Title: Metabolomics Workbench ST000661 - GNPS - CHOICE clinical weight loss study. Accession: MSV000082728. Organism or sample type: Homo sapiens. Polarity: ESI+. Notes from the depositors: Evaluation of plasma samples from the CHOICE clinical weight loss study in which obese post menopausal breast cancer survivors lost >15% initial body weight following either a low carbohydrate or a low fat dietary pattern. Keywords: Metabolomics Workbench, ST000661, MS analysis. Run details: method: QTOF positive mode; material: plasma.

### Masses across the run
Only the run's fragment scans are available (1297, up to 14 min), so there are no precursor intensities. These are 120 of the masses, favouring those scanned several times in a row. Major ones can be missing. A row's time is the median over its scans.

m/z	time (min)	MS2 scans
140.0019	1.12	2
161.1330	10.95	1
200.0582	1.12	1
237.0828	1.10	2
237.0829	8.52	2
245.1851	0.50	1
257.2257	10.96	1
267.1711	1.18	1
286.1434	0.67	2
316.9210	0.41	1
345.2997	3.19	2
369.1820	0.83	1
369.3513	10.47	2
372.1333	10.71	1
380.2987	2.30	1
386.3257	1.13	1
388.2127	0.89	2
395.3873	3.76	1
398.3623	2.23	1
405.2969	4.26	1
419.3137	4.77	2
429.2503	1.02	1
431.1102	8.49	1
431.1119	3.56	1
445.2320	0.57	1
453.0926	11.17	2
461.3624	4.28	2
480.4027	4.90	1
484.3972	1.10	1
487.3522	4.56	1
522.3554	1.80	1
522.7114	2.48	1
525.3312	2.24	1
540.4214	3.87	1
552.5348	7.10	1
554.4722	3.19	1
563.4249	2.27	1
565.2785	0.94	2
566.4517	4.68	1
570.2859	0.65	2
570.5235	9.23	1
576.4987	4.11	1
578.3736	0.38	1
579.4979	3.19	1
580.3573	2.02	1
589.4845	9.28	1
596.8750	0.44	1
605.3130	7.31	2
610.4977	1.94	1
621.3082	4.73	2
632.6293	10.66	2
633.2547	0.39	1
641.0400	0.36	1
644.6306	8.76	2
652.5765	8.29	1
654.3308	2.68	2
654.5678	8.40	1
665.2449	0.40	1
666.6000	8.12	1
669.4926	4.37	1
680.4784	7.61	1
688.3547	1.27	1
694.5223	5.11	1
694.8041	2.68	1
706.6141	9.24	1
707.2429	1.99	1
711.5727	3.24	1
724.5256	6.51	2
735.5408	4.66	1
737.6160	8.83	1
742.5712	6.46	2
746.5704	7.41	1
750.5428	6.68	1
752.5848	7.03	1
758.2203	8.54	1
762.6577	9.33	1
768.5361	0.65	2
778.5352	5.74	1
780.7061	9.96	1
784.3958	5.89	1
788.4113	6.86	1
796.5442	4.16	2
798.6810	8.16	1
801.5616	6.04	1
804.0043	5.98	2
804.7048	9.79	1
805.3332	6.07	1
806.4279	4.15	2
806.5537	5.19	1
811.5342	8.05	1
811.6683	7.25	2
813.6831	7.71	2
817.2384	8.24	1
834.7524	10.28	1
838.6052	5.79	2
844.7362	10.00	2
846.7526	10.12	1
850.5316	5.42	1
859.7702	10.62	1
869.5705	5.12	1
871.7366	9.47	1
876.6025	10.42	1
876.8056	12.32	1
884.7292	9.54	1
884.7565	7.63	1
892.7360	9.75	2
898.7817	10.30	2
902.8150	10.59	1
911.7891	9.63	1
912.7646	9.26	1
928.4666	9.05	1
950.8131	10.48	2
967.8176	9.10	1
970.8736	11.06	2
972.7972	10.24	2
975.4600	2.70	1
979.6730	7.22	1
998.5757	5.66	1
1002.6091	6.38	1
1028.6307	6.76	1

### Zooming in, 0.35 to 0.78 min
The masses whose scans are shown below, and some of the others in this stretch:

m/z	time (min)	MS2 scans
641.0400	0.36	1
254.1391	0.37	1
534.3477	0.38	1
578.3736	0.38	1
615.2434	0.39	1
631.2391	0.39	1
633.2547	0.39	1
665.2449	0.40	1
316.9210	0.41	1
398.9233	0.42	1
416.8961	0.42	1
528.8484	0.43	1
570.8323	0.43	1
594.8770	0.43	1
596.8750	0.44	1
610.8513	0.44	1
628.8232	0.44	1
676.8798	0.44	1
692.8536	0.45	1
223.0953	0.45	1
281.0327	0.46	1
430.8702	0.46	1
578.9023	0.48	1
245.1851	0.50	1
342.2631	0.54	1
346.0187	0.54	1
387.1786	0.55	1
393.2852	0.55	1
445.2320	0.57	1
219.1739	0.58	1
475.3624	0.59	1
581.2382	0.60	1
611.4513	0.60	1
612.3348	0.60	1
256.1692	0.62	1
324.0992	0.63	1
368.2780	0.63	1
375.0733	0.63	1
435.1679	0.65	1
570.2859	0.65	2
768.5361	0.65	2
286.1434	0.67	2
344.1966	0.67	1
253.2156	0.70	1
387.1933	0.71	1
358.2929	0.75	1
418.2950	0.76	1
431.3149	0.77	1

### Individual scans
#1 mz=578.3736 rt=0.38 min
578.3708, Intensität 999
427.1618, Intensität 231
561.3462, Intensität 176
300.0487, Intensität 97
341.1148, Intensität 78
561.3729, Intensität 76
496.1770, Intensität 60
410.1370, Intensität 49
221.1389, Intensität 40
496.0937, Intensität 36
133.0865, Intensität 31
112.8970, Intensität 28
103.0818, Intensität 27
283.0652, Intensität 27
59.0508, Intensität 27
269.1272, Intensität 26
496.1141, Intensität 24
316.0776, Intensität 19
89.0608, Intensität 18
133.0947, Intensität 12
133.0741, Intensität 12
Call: By mass alone: 133.0865 C6H13O3+, 89.0608 C4H9O2+.

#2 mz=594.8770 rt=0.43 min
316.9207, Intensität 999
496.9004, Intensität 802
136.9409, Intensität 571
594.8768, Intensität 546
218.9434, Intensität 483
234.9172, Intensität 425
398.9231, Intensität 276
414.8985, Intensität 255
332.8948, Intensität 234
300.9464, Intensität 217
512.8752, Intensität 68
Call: Likely inorganic or metal-containing ion. Confidence 0.80.

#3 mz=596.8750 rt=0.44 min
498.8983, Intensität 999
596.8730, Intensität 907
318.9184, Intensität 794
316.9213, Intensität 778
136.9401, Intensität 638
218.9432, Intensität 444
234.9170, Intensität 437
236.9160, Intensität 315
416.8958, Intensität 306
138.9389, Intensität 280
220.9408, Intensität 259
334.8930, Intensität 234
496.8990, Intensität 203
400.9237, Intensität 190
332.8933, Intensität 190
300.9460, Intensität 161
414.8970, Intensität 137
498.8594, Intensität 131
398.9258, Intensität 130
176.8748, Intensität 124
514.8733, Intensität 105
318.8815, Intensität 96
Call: Likely inorganic or metal-containing ion. Confidence 0.80.

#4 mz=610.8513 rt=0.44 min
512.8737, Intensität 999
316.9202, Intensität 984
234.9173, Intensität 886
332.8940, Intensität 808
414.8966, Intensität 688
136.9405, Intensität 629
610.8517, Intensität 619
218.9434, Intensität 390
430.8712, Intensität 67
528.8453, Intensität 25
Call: Likely inorganic or metal-containing ion. Confidence 0.80.

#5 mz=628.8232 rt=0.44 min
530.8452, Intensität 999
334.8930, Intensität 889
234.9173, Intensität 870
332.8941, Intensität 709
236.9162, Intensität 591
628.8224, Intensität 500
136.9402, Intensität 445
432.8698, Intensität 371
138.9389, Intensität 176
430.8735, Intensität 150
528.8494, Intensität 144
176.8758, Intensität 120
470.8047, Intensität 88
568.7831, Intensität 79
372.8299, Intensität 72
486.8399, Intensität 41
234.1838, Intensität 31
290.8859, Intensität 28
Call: Likely inorganic or metal-containing ion. Confidence 0.80.

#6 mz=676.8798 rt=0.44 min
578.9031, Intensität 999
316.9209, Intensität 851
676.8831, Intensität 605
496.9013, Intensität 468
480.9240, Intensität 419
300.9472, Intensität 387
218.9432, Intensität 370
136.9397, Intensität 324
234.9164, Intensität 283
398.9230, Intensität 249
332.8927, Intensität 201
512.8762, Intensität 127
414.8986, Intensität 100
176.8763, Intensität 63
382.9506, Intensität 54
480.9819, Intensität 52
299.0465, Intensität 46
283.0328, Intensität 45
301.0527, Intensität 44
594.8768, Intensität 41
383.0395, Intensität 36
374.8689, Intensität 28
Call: Likely inorganic or metal-containing ion. Confidence 0.80.

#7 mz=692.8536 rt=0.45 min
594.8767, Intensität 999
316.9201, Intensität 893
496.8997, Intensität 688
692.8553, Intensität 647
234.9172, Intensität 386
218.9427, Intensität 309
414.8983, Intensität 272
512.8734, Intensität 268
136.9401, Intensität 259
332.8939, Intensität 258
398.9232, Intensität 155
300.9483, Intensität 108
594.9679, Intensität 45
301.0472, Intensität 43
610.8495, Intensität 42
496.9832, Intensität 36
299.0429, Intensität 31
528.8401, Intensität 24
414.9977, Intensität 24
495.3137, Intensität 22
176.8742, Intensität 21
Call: Likely inorganic or metal-containing ion. Confidence 0.80.

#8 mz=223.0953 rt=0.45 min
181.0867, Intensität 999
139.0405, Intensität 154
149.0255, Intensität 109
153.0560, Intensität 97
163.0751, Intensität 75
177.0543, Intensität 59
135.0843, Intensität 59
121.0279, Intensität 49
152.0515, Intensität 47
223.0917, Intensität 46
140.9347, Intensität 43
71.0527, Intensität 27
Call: Ion formula C12H15O4+; adduct and structure open. This scan alone may not settle the call. Confidence 0.93.
Fragment ions:
- m/z 181.0867 C10H13O3+
- m/z 177.0543 C10H9O3+
- m/z 163.0751 C10H11O2+
- m/z 121.0279 C7H5O2+

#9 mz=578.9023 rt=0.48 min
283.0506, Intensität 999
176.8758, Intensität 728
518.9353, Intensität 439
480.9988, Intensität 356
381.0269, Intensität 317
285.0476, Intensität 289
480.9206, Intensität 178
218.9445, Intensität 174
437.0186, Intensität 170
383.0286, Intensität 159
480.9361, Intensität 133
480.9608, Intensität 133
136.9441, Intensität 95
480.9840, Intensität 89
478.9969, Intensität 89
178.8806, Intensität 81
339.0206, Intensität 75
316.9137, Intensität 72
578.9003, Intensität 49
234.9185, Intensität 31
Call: Likely inorganic or metal-containing ion. This scan alone may not settle the call. Confidence 0.78.

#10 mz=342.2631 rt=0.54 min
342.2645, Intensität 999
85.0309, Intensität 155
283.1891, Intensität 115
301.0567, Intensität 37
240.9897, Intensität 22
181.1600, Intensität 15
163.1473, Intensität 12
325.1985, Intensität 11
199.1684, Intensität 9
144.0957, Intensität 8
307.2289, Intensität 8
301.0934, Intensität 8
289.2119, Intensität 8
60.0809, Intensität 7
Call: Best ion formula, uncertain: C19H36NO4+. This spectrum alone may not be enough to confirm it.

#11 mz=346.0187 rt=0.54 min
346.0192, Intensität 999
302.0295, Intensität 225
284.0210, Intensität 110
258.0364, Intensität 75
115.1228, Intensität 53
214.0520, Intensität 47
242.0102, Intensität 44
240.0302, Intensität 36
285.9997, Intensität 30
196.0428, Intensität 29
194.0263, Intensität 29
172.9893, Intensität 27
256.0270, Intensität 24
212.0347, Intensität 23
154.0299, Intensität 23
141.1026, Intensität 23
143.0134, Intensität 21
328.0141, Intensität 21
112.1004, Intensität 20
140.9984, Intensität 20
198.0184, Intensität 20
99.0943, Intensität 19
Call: Likely metal adduct ion. Confidence 0.65.

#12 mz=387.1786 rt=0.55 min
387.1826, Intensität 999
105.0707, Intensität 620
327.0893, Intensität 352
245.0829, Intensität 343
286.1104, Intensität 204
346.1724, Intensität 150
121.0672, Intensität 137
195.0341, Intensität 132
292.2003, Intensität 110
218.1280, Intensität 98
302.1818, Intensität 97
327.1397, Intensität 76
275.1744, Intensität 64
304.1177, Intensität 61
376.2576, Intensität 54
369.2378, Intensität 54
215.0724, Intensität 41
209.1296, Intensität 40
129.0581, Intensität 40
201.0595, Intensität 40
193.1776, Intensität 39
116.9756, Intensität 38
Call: Best ion formula, uncertain: C22H27O6+.

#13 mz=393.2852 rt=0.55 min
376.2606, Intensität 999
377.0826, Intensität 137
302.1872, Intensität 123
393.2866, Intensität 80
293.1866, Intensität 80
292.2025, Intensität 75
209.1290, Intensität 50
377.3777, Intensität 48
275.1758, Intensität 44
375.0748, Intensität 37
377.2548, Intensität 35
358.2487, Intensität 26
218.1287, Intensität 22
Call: Ion formula C21H37N4O3+; adduct and structure open. Confidence 0.97. Likely class: Benzene and substituted derivatives.
Fragment ions:
- m/z 393.2866 precursor
- m/z 376.2606 C21H34N3O3+
- m/z 302.1872 C19H26O3+•
- m/z 293.1866 C16H25N2O3+
- m/z 292.2025 C16H26N3O2+
- m/z 275.1758 C16H23N2O2+
- m/z 209.1290 C11H17N2O2+

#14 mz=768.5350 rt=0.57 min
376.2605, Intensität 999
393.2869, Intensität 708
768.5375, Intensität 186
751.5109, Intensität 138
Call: Best ion formula, uncertain: C42H70N7O6+. This ion alone may not settle the call. Confidence 0.70.
Fragment ions:
- m/z 768.5375 precursor
- m/z 751.5109 C42H67N6O6+
- m/z 393.2869 C21H37N4O3+
- m/z 376.2605 C21H34N3O3+

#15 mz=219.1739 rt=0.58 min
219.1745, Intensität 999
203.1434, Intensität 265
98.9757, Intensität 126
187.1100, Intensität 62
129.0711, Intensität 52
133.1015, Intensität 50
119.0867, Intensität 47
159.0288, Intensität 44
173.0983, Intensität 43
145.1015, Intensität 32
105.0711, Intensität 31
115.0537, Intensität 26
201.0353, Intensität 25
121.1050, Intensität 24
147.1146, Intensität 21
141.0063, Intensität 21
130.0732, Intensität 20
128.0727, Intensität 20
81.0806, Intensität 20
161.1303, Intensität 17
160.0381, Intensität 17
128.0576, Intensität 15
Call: Best ion formula, uncertain: C15H23O+. This spectrum alone may not be enough to confirm it. Confidence 0.57.
Fragment ions:
- m/z 219.1745 precursor
- m/z 203.1434 C14H19O+
- m/z 145.1015 C11H13+
- m/z 133.1015 C10H13+
- m/z 119.0867 C9H11+
- m/z 115.0537 C9H7+
- m/z 105.0711 C8H9+

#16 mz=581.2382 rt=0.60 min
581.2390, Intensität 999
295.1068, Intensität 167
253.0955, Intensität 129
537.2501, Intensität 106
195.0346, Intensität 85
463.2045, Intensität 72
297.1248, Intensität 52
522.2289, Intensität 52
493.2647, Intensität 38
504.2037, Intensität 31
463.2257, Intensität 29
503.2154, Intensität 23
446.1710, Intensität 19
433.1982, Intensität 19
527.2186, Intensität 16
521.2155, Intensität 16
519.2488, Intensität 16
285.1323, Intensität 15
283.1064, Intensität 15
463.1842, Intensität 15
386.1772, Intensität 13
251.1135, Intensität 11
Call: Best ion formula, uncertain: C33H33N4O6+. Confidence 0.73. Likely class: Tetrapyrroles and derivatives. This scan alone may not settle the call.
Fragment ions:
- m/z 581.2390 precursor
- m/z 537.2501 C32H33N4O4+
- m/z 527.2186 C31H31N2O6+
- m/z 463.2045 C30H27N2O3+
- m/z 446.1710 C25H24N3O5+
- m/z 433.1982 C25H27N3O4+•
- m/z 386.1772 C25H24NO3+
- m/z 297.1248 C17H17N2O3+
- m/z 295.1068 C17H15N2O3+
- m/z 253.0955 C12H15NO5+•
- m/z 251.1135 C11H15N4O3+

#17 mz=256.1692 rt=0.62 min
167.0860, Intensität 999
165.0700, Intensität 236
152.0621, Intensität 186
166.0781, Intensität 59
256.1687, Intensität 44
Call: Ion formula C17H22NO+; adduct and structure open. Confidence 1.00. Likely class: Benzene and substituted derivatives.
Fragment ions:
- m/z 256.1687 precursor
- m/z 167.0860 C13H11+
- m/z 152.0621 C12H8+•

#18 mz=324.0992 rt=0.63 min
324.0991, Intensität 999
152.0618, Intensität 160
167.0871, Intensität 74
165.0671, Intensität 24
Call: Likely Piperine, O=C(C=CC=Cc1ccc2c(c1)OCO2)N1CCCCC1 (C17H19NO3, [M+K]+). Confidence 0.83. Likely class: Benzodioxoles. This ion alone may not settle the call.
Fragment ions:
- m/z 324.0991 precursor
- m/z 165.0671 C8H14KO+
- m/z 152.0618 C12H8+•

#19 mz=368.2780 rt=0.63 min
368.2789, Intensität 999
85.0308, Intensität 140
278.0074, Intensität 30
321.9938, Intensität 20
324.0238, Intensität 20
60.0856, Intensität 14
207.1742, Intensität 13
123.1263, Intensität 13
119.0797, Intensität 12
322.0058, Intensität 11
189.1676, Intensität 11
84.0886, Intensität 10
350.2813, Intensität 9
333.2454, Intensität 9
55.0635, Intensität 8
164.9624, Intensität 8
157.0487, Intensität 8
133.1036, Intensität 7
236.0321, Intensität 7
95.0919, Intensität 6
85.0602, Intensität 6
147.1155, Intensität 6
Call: Best ion formula, uncertain: C21H38NO4+. This scan alone may not settle the call.

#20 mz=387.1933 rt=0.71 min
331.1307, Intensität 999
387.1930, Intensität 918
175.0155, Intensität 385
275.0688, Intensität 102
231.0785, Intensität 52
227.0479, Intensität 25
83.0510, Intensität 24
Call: Losses from the precursor: C4H8 to 331.1307. Tentative formulas, best first: C19H32O6P+ 0.24.

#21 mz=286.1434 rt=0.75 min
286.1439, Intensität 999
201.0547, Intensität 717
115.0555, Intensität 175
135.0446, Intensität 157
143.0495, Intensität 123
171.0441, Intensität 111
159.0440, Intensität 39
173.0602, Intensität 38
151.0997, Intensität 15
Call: Appears at about the same time as scan 18, and the two masses fit one molecule, C17H19NO3, as [M+K]+ there and [M+H]+ here. C17H19NO3, seen as [M+H]+. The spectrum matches Piperine, O=C(C=CC=Cc1ccc2c(c1)OCO2)N1CCCCC1 (MSI level 2). (Alkaloids and derivatives).
Fragment ions:
- m/z 286.1439 precursor
- m/z 201.0547 C12H9O3+
- m/z 173.0602 C11H9O2+
- m/z 171.0441 C11H7O2+
- m/z 159.0440 C10H7O2+
- m/z 143.0495 C10H7O+
- m/z 135.0446 C8H7O2+
- m/z 115.0555 C9H7+

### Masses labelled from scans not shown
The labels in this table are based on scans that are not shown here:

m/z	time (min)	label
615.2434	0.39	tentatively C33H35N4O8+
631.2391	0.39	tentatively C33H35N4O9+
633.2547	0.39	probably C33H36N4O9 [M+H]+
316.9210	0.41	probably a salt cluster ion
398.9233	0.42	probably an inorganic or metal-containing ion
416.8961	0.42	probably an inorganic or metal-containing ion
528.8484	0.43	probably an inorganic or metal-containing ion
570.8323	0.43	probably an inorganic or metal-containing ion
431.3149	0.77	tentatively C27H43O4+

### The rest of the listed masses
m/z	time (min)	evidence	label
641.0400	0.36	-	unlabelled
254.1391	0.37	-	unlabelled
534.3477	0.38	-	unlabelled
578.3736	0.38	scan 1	unlabelled
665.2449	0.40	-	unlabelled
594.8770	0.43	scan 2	probably an inorganic or metal-containing ion
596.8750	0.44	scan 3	probably an inorganic or metal-containing ion
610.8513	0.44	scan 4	probably an inorganic or metal-containing ion
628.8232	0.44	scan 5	probably an inorganic or metal-containing ion
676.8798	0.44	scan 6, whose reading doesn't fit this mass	unlabelled
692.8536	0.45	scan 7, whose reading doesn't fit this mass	unlabelled
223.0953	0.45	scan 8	probably C12H15O4+
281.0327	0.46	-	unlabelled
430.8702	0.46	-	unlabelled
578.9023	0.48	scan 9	probably an inorganic or metal-containing ion
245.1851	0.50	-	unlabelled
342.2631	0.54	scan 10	tentatively C19H36NO4+
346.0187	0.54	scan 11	probably a metal adduct ion
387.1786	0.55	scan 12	tentatively C22H27O6+
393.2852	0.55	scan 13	C21H37N4O3+
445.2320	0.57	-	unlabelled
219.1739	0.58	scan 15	tentatively C15H23O+
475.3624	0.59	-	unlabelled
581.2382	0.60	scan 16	tentatively C33H33N4O6+
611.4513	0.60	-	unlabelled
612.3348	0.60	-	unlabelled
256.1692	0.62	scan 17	C17H22NO+
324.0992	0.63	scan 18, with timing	probably [M+K]+ of the molecule that gives 286.1434 (putatively Piperine)
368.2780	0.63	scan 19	tentatively C21H38NO4+
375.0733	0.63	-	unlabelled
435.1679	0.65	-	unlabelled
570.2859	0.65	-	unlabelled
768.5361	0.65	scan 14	tentatively C42H70N7O6+
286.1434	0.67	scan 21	putatively Piperine, C17H19NO3 [M+H]+
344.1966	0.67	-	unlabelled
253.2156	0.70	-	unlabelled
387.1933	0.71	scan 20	unlabelled
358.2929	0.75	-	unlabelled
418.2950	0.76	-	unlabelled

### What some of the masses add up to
- At 0.67 min, 2 masses probably come from one molecule, putatively Piperine (C17H19NO3): 286.1434 [M+H]+ and 324.0992 [M+K]+.